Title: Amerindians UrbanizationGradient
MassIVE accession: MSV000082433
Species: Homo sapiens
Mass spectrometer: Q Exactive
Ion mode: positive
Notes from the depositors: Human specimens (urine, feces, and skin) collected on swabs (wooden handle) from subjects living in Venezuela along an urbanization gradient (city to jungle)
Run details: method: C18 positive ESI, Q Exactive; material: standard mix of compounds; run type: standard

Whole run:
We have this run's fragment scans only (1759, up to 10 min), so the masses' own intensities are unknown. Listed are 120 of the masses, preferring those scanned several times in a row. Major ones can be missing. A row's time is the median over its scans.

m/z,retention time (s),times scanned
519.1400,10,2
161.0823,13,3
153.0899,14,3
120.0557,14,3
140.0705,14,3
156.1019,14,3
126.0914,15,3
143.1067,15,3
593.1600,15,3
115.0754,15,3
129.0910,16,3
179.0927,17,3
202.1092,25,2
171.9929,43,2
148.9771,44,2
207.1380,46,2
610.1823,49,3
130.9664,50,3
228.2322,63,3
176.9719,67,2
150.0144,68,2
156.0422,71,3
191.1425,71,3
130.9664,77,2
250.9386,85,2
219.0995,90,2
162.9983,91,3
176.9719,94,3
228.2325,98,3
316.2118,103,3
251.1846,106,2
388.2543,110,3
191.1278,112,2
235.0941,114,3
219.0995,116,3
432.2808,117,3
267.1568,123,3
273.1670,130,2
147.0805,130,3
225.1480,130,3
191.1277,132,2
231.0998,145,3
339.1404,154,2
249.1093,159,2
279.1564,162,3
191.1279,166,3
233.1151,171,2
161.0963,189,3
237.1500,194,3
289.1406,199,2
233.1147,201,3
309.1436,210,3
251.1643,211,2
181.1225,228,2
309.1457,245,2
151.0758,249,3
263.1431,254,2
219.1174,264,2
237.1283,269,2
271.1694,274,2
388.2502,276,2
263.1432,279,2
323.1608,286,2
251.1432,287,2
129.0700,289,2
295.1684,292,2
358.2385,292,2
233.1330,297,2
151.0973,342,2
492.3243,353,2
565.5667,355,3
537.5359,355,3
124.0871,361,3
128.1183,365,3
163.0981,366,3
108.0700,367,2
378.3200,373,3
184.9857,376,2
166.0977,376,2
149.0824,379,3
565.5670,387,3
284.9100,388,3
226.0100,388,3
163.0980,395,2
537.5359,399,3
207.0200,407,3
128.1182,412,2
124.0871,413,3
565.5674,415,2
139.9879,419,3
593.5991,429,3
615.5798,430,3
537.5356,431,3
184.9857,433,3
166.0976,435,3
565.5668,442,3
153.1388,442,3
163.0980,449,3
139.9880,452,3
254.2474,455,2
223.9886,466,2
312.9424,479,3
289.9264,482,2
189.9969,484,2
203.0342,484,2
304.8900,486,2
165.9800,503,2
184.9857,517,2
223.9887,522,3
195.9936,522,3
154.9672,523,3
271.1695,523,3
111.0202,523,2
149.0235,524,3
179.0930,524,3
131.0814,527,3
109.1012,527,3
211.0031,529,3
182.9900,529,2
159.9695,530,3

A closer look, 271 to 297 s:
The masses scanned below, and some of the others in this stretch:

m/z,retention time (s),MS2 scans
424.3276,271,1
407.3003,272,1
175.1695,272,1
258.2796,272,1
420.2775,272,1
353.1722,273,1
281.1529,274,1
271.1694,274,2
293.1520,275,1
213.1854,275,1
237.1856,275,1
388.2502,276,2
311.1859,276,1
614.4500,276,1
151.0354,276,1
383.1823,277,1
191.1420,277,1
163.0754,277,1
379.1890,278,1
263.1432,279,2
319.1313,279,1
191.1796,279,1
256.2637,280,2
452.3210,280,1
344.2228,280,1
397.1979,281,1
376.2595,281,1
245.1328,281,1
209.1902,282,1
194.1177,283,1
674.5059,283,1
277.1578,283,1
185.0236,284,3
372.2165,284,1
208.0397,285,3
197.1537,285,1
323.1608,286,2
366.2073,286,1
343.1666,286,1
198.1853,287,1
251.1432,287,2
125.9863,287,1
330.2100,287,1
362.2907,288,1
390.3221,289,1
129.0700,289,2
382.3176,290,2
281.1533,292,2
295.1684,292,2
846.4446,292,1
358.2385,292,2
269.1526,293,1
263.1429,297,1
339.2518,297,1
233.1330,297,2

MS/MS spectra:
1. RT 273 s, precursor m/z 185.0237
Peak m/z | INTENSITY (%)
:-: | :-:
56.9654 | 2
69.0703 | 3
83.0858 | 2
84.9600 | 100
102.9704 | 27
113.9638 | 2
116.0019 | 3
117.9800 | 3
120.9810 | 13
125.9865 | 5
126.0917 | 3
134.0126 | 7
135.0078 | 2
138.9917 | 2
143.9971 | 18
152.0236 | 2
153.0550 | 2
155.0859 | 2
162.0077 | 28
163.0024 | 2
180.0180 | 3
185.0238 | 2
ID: Reads as calcium adduct ion (CaC5H9N2O3+).

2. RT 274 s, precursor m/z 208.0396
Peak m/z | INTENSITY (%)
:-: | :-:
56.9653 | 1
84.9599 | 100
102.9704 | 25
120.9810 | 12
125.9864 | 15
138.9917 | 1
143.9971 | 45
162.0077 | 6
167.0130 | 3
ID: Reads as calcium adduct ion (CaC7H10N3O2+).

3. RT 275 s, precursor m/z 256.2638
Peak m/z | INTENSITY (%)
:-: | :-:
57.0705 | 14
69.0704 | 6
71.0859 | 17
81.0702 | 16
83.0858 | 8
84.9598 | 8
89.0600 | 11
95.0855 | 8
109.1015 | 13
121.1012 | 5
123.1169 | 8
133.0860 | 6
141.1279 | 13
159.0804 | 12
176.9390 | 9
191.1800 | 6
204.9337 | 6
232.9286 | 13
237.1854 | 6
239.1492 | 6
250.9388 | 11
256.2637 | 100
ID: Tentative composition C16H34NO+.
Peaks:
256.2637 C16H34NO+ precursor
141.1279 C9H17O+ (C7H17N lost)
123.1169 C9H15+
121.1012 C9H13+
109.1015 C8H13+
95.0855 C7H11+
83.0858 C6H11+ (C10H23NO lost)
81.0702 C6H9+
71.0859 C5H11+ (C11H23NO lost)
69.0704 C5H9+ (C11H25NO lost)
57.0705 C4H9+ (C12H25NO lost)

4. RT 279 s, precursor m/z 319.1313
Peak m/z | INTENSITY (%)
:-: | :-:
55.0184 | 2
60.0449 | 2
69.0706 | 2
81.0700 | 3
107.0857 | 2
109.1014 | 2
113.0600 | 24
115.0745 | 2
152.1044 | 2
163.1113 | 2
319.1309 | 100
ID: Fragments with one fitting formula: 113.0600 C6H9O2+, 109.1014 C8H13+, 107.0857 C8H11+, 81.0700 C6H9+, 69.0706 C5H9+, 60.0449 C2H6NO+, 55.0184 C3H3O+. No confident formula. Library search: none.

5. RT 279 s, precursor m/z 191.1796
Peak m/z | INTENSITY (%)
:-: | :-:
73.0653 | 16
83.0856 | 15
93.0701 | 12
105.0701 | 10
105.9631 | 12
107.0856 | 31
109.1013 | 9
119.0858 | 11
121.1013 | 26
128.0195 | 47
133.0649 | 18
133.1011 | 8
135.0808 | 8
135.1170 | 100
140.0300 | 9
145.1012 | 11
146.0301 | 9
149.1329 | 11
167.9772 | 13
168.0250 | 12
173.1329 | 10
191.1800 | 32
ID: Tentative composition C14H23+.
Peaks:
191.1800 C14H23+ precursor
149.1329 C11H17+ (C3H6 lost)
135.1170 C10H15+ (C4H8 lost)
133.1011 C10H13+ (C4H10 lost)
121.1013 C9H13+ (C5H10 lost)
119.0858 C9H11+ (C5H12 lost)
109.1013 C8H13+ (C6H10 lost)
107.0856 C8H11+ (C6H12 lost)
105.0701 C8H9+ (C6H14 lost)
93.0701 C7H9+ (C7H14 lost)
83.0856 C6H11+ (C8H12 lost)

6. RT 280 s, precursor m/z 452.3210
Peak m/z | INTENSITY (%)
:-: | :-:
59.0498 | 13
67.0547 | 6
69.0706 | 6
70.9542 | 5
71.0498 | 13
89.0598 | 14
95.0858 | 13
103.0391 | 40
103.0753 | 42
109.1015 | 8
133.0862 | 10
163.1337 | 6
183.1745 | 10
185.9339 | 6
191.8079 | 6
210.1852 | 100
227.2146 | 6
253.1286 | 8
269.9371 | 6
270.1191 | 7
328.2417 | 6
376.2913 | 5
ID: Fragments with one fitting formula: 163.1337 C8H19O3+, 133.0862 C6H13O3+, 109.1015 C8H13+, 103.0391 C4H7O3+, 95.0858 C7H11+, 89.0598 C4H9O2+, 71.0498 C4H7O+, 69.0706 C5H9+, 67.0547 C5H7+, 59.0498 C3H7O+. Ranked ion formulas (unconfirmed): C22H46NO8+, score 0.47. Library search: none.

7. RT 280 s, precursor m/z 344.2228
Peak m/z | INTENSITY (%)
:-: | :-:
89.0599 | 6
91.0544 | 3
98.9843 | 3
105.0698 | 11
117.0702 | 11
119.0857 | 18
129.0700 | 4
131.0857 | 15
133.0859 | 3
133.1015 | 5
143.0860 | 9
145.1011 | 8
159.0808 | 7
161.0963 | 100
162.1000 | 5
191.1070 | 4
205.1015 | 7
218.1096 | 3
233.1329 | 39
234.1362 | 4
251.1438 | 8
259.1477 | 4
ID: Tentative composition C21H30NO3+.
Peaks:
251.1438 C18H19O+
233.1329 C18H17+
191.1070 C12H15O2+ (C9H15NO lost)
161.0963 C11H13O+ (C10H17NO2 lost)
159.0808 C11H11O+ (C10H19NO2 lost)
145.1011 C11H13+ (C10H17NO3 lost)
143.0860 C11H11+
133.1015 C10H13+
131.0857 C10H11+
119.0857 C9H11+
117.0702 C9H9+
105.0698 C8H9+

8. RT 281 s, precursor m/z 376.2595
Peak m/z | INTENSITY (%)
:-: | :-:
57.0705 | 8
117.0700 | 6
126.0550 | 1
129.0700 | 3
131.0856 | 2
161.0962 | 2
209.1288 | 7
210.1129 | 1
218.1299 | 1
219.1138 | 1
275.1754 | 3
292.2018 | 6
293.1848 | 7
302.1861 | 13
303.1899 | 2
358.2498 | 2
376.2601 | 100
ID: Likely CC(C)(C)C(=O)Nc1cc(NC(=O)C(C)(C)C)cc(NC(=O)C(C)(C)C)c1 (C21H33N3O3, [M+H]+).
Candidates for C21H33N3O3 [M+H]+, with the chance of each:
CC(C)(C)C(=O)Nc1cc(NC(=O)C(C)(C)C)cc(NC(=O)C(C)(C)C)c1: 0.74
not listed: 0.26
Peaks:
376.2601 C21H34N3O3+ precursor
358.2498 C21H32N3O2+ (H2O lost)
302.1861 C17H24N3O2+ (C4H10O lost)
292.2018 C16H26N3O2+ from *Nc1cc(NC(=O)C(C)(C)C)cc(NC(=O)C(C)(C)C)c1
275.1754 C16H23N2O2+ from *c1cc(NC(=O)C(C)(C)C)cc(NC(=O)C(C)(C)C)c1
219.1138 C12H15N2O2+ (C9H19NO lost)
218.1299 C12H16N3O+ (C9H18O2 lost)
210.1129 C11H16NO3+ (C10H18N2 lost)
209.1288 C11H17N2O2+ (C10H17NO lost)
161.0962 C11H13O+
131.0856 C10H11+
129.0700 C10H9+
126.0550 C6H8NO2+
117.0700 C9H9+
57.0705 C4H9+ from *C(C)(C)C

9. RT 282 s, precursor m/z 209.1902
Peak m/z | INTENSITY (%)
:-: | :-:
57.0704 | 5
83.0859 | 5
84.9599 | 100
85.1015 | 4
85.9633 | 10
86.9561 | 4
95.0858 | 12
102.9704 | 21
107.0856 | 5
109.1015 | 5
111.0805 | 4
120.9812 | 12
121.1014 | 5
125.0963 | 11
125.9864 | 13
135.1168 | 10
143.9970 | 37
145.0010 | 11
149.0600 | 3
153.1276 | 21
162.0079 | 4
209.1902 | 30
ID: Composition C14H25O+; not identified further. Much of the strong signal is not assigned to this ion.

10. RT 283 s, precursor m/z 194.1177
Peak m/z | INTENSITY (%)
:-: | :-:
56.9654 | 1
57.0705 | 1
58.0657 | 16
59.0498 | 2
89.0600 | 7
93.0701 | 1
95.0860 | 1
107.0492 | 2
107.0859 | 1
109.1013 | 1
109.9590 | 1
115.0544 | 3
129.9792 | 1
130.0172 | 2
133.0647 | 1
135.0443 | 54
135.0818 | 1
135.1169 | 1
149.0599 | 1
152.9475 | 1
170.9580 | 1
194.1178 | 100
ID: [M]+ of C11H16NO2; best candidate, uncertain: (4-carboxyphenyl)methyl-trimethylazanium, C[N+](C)(C)Cc1ccc(C(=O)O)cc1.
Candidates for C11H16NO2 [M]+, with the chance of each:
(4-carboxyphenyl)methyl-trimethylazanium, C[N+](C)(C)Cc1ccc(C(=O)O)cc1: 0.55
(3-carboxyphenyl)methyl-trimethylazanium, C[N+](C)(C)Cc1cccc(C(=O)O)c1: 0.06
not listed: 0.39
Peaks:
194.1178 C11H16NO2+ precursor
135.0443 C8H7O2+ (C3H9N lost)
115.0544 C9H7+
58.0657 C3H8N+ (C8H8O2 lost)

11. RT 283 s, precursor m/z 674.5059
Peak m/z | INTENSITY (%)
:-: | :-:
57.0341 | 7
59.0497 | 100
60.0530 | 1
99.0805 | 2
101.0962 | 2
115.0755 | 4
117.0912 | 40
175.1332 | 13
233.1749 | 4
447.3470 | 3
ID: C33H68O12, seen as [M+NH4]+; assigned to PPG (11), CC(O)COC(C)COC(C)COC(C)COC(C)COC(C)COC(C)COC(C)COC(C)COC(C)COC(C)CO. Likely class: Organooxygen compounds.
Candidates for C33H68O12 [M+NH4]+, with the chance of each:
PPG (11), CC(O)COC(C)COC(C)COC(C)COC(C)COC(C)COC(C)COC(C)COC(C)COC(C)COC(C)CO: 0.94
not listed: 0.06
Peaks:
233.1749 C12H25O4+
175.1332 C9H19O3+
117.0912 C6H13O2+
59.0497 C3H7O+
57.0341 C3H5O+

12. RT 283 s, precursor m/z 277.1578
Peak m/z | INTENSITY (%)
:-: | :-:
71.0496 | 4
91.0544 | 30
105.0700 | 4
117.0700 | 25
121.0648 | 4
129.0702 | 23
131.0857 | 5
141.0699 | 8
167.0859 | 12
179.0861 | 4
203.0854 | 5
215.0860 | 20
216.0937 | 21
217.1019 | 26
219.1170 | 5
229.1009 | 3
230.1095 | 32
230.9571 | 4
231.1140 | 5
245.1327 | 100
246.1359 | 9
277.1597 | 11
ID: Precursor loses CH4O to 245.1327. Ranked ion formulas (unconfirmed): C20H21O+, score 0.85. Under C20H21O+: fragments: 245.1327 C19H17+, 219.1170 C17H15+, 217.1019 C17H13+, 215.0860 C17H11+, 203.0854 C16H11+, 167.0859 C13H11+, 141.0699 C11H9+, 131.0857 C10H11+, 129.0702 C10H9+, 121.0648 C8H9O+, 117.0700 C9H9+, 105.0700 C8H9+, 91.0544 C7H7+. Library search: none.

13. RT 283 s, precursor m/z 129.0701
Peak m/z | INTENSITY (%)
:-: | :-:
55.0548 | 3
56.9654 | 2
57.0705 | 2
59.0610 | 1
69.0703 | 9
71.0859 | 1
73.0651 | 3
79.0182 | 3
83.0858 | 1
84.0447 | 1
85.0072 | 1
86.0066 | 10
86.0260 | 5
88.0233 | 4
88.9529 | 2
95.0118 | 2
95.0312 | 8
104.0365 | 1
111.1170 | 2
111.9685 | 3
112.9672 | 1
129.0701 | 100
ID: Tentative composition C10H9+.

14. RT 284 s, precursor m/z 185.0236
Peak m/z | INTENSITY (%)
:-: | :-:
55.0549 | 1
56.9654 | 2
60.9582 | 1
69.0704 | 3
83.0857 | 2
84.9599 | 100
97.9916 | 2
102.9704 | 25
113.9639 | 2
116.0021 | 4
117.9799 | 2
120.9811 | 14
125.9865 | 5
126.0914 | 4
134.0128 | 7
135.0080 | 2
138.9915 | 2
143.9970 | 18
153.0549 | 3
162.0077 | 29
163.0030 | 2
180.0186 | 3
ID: Reads as calcium adduct ion (CaC5H9N2O3+).

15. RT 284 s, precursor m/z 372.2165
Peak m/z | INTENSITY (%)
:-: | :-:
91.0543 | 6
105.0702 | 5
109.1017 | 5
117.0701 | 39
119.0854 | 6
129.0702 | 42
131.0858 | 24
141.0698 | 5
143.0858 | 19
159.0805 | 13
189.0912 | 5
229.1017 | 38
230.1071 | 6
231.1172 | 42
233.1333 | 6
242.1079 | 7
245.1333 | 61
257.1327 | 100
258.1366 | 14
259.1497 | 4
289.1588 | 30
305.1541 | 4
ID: Tentative composition C22H30NO4+.
Peaks:
305.1541 C21H21O2+
289.1588 C21H21O+
259.1497 C20H19+
257.1327 C20H17+
245.1333 C19H17+
189.0912 C12H13O2+ (C10H17NO2 lost)
159.0805 C11H11O+
143.0858 C11H11+
141.0698 C11H9+
131.0858 C10H11+
129.0702 C10H9+
119.0854 C9H11+
117.0701 C9H9+
109.1017 C8H13+
105.0702 C8H9+
91.0543 C7H7+

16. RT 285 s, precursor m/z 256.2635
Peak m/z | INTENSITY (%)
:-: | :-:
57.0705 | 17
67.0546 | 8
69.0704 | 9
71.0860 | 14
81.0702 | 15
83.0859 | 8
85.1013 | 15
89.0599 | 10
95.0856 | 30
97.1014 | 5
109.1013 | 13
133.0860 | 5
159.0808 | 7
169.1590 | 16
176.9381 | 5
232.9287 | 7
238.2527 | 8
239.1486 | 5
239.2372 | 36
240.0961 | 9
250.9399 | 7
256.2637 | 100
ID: C16H34NO+; most likely C16H33NO as [M+H]+. No structure assigned.
Candidates for C16H33NO [M+H]+, with the chance of each:
1-aminohexadecan-6-one, CCCCCCCCCCC(=O)CCCCCN: 0.15
2-aminohexadecan-6-one, CCCCCCCCCCC(=O)CCCC(C)N: 0.05
not listed: 0.80
Peaks:
256.2637 C16H34NO+ precursor
239.2372 C16H31O+ (NH3 lost)
238.2527 C16H32N+ (H2O lost)
169.1590 C11H21O+ (C5H13N lost)
109.1013 C8H13+
97.1014 C7H13+ (C9H21NO lost)
95.0856 C7H11+
85.1013 C6H13+ (C10H21NO lost)
83.0859 C6H11+ (C10H23NO lost)
81.0702 C6H9+
71.0860 C5H11+ (C11H23NO lost)
69.0704 C5H9+ (C11H25NO lost)
67.0546 C5H7+
57.0705 C4H9+ (C12H25NO lost)

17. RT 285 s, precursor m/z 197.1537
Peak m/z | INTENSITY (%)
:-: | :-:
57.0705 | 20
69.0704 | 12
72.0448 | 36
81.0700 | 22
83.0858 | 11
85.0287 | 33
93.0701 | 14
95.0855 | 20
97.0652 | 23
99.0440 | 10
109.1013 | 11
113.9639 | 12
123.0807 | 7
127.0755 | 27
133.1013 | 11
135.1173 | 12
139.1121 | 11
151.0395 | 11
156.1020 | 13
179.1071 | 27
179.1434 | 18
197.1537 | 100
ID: Composition C12H21O2+; not identified further.
Peaks:
197.1537 C12H21O2+ precursor
179.1434 C12H19O+ (H2O lost)
139.1121 C9H15O+ (C3H6O lost)
135.1173 C10H15+ (C2H6O2 lost)
133.1013 C10H13+
127.0755 C7H11O2+ (C5H10 lost)
123.0807 C8H11O+ (C4H10O lost)
109.1013 C8H13+ (C4H8O2 lost)
99.0440 C5H7O2+ (C7H14 lost)
97.0652 C6H9O+ (C6H12O lost)
95.0855 C7H11+ (C5H10O2 lost)
93.0701 C7H9+ (C5H12O2 lost)
85.0287 C4H5O2+ (C8H16 lost)
83.0858 C6H11+ (C6H10O2 lost)
81.0700 C6H9+ (C6H12O2 lost)
69.0704 C5H9+ (C7H12O2 lost)
57.0705 C4H9+ (C8H12O2 lost)

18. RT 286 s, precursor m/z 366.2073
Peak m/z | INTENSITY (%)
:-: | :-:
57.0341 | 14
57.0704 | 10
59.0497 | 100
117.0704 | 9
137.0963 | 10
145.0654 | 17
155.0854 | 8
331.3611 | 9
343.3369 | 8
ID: Ranked ion formulas (unconfirmed): C23H28NO3+, score 0.81. Under C23H28NO3+: fragment formulas: 155.0854 C12H11+, 145.0654 C10H9O+, 137.0963 C9H13O+, 117.0704 C9H9+, 59.0497 C3H7O+, 57.0704 C4H9+, 57.0341 C3H5O+. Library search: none.

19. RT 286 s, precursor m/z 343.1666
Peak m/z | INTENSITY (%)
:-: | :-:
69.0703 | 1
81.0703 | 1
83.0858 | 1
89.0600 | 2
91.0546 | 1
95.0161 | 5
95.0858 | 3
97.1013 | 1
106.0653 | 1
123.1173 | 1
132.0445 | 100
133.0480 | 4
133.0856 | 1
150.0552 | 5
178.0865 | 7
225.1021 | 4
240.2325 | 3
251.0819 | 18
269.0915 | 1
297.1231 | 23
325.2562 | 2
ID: Tentatively CCOC(=O)Nc1ccccc1Cc1ccccc1NC(=O)OCC or a related isomer (C19H22N2O4, [M+H]+).
Candidates for C19H22N2O4 [M+H]+, with the chance of each:
CCOC(=O)Nc1ccccc1Cc1ccccc1NC(=O)OCC: 0.32
CCOC(=O)Nc1ccc(Cc2ccc(NC(=O)OCC)cc2)cc1: 0.26
CCOC(=O)Nc1ccc(Cc2ccccc2NC(=O)OCC)cc1: 0.06
not listed: 0.36
Peaks:
297.1231 C17H17N2O3+ (C2H6O lost)
178.0865 C10H12NO2+ (C9H11NO2 lost)
150.0552 C8H8NO2+ (C11H15NO2 lost)
132.0445 C8H6NO+

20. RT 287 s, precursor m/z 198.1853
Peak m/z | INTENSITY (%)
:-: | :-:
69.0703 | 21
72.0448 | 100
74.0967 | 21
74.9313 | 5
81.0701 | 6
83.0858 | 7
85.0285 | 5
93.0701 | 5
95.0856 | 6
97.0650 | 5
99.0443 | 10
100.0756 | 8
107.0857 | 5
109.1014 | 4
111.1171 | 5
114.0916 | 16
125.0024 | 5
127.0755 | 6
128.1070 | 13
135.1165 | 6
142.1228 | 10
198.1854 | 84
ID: C12H24NO+; most likely C12H23NO as [M+H]+. No structure assigned.
Peaks:
198.1854 C12H24NO+ precursor
142.1228 C8H16NO+ (C4H8 lost)
135.1165 C10H15+
128.1070 C7H14NO+ (C5H10 lost)
114.0916 C6H12NO+ (C6H12 lost)
111.1171 C8H15+ (C4H9NO lost)
109.1014 C8H13+ (C4H11NO lost)
107.0857 C8H11+
100.0756 C5H10NO+ (C7H14 lost)
97.0650 C6H9O+ (C6H15N lost)
95.0856 C7H11+ (C5H13NO lost)
93.0701 C7H9+
83.0858 C6H11+ (C6H13NO lost)
81.0701 C6H9+ (C6H15NO lost)
74.0967 C4H12N+ (C8H12O lost)
72.0448 C3H6NO+ (C9H18 lost)
69.0703 C5H9+ (C7H15NO lost)

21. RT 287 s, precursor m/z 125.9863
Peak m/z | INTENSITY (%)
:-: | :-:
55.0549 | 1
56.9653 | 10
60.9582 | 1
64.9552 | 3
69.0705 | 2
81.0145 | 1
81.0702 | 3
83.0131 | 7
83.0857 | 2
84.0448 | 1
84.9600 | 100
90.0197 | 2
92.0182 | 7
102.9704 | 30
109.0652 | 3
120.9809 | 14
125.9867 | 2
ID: Reads as calcium adduct ion (CaC3H4NO2+).

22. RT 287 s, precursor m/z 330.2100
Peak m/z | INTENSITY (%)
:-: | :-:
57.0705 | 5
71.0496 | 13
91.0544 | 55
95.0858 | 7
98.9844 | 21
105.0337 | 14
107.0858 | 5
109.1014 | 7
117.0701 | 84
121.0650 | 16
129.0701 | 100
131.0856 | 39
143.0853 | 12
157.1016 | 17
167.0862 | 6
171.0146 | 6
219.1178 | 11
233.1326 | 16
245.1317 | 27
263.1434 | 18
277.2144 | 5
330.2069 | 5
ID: Ranked ion formulas (unconfirmed): C17H32NO3S+, score 0.57. If right, neutral C17H31NO3S, [M+H]+. Under C17H32NO3S+: fragment formulas: 167.0862 C13H11+, 157.1016 C12H13+, 143.0853 C11H11+, 131.0856 C10H11+, 129.0701 C10H9+, 121.0650 C8H9O+, 117.0701 C9H9+, 109.1014 C8H13+, 107.0858 C8H11+, 105.0337 C7H5O+, 95.0858 C7H11+, 91.0544 C7H7+, 71.0496 C4H7O+, 57.0705 C4H9+. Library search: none.

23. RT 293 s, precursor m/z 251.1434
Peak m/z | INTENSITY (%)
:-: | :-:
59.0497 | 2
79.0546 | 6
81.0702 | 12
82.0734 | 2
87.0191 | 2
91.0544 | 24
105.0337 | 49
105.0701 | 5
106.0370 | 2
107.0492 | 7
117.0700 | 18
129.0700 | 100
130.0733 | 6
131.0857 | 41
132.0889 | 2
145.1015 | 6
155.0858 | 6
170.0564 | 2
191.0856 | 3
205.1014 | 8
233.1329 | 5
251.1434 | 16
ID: Composition C18H19O+; not identified further.
Peaks:
251.1434 C18H19O+ precursor
233.1329 C18H17+ (H2O lost)
205.1014 C16H13+ (C2H6O lost)
155.0858 C12H11+ (C6H8O lost)
145.1015 C11H13+ (C7H6O lost)
131.0857 C10H11+ (C8H8O lost)
129.0700 C10H9+ (C8H10O lost)
117.0700 C9H9+ (C9H10O lost)
107.0492 C7H7O+ (C11H12 lost)
105.0701 C8H9+ (C10H10O lost)
105.0337 C7H5O+ (C11H14 lost)
91.0544 C7H7+ (C11H12O lost)
81.0702 C6H9+ (C12H10O lost)
79.0546 C6H7+ (C12H12O lost)

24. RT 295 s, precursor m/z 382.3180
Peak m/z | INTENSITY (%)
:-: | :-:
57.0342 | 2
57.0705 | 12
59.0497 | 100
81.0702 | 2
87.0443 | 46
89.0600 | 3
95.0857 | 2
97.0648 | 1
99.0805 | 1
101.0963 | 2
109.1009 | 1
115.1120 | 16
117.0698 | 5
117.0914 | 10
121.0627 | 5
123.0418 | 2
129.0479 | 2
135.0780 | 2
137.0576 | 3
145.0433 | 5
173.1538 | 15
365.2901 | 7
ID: C19H44NO6+; most likely C19H40O6 as [M+NH4]+. No structure assigned.
Candidates for C19H40O6 [M+NH4]+, with the chance of each:
5,8,11,14-tetramethyl-4,7,10,13,16-pentaoxaicosan-2-ol, CCCCOCC(C)OCC(C)OCC(C)OCC(C)OCC(C)O: 0.21
CCCCOC(C)COC(C)COC(C)COC(C)COC(C)CO: 0.10
CC(C)COC(C)COC(C)COC(C)COC(C)COC(C)CO: 0.06
not listed: 0.63
Peaks:
365.2901 C19H41O6+ (NH3 lost)
173.1538 C10H21O2+
117.0914 C6H13O2+
117.0698 C9H9+
115.1120 C7H15O+
87.0443 C4H7O2+
59.0497 C3H7O+
57.0705 C4H9+

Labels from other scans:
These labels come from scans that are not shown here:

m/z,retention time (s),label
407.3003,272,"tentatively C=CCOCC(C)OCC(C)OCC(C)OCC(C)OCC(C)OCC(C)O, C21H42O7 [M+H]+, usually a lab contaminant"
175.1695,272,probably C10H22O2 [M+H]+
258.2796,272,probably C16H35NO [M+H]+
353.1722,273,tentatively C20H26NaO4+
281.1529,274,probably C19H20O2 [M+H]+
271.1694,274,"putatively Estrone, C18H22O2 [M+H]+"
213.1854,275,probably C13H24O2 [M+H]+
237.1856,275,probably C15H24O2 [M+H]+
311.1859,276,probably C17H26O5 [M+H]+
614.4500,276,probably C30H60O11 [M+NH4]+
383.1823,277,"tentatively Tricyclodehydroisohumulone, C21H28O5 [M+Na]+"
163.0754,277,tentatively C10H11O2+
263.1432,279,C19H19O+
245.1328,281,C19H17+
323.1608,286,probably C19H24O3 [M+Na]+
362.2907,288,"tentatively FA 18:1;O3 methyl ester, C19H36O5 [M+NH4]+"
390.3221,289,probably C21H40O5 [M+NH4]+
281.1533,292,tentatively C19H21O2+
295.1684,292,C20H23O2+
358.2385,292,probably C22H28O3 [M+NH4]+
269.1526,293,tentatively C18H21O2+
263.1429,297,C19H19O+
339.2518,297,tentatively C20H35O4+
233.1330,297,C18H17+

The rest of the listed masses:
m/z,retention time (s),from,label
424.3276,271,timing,"probably [M+NH4]+ of the molecule that gives 407.3003 (tentatively C=CCOCC(C)OCC(C)OCC(C)OCC(C)OCC(C)OCC(C)O), usually a lab contaminant"
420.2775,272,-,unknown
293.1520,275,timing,probably [M+Na]+ of the molecule that gives 271.1694 (putatively Estrone)
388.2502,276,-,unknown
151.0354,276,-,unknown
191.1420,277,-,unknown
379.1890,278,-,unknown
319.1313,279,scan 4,unknown
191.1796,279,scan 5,tentatively C14H23+
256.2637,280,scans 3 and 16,probably C16H33NO [M+H]+
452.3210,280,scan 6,unknown
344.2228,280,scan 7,tentatively C21H30NO3+
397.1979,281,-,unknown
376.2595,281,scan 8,"likely CC(C)(C)C(=O)Nc1cc(NC(=O)C(C)(C)C)cc(NC(=O)C(C)(C)C)c1, C21H33N3O3 [M+H]+, usually a lab contaminant"
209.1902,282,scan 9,probably C14H25O+ (the spectrum may be mixed)
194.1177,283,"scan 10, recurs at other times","tentatively (4-carboxyphenyl)methyl-trimethylazanium, C11H16NO2 [M]+, usually a lab contaminant (perhaps background, or a peak's tail)"
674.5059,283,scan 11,"PPG (11), C33H68O12 [M+NH4]+, usually a lab contaminant"
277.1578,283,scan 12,unknown
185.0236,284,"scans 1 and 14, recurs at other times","probably a calcium adduct ion (perhaps background, or a peak's tail)"
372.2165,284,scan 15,tentatively C22H30NO4+
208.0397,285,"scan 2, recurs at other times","probably a calcium adduct ion (perhaps background, or a peak's tail)"
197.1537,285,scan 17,C12H21O2+
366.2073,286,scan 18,unknown
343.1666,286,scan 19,"tentatively CCOC(=O)Nc1ccccc1Cc1ccccc1NC(=O)OCC or an isomer, C19H22N2O4 [M+H]+, usually a lab contaminant"
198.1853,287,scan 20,probably C12H23NO [M+H]+
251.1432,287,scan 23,C18H19O+
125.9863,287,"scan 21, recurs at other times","probably a calcium adduct ion (perhaps background, or a peak's tail)"
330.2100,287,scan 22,unknown
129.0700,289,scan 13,tentatively C10H9+
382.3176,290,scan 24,probably C19H40O6 [M+NH4]+
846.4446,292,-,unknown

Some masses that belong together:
- At 272 s, 2 masses probably come from one molecule, tentatively C=CCOCC(C)OCC(C)OCC(C)OCC(C)OCC(C)OCC(C)O (C21H42O7), usually a lab contaminant: 407.3003 [M+H]+ and 424.3276 [M+NH4]+.
- At 274 s, 2 masses probably come from one molecule, putatively Estrone (C18H22O2): 271.1694 [M+H]+ and 293.1520 [M+Na]+.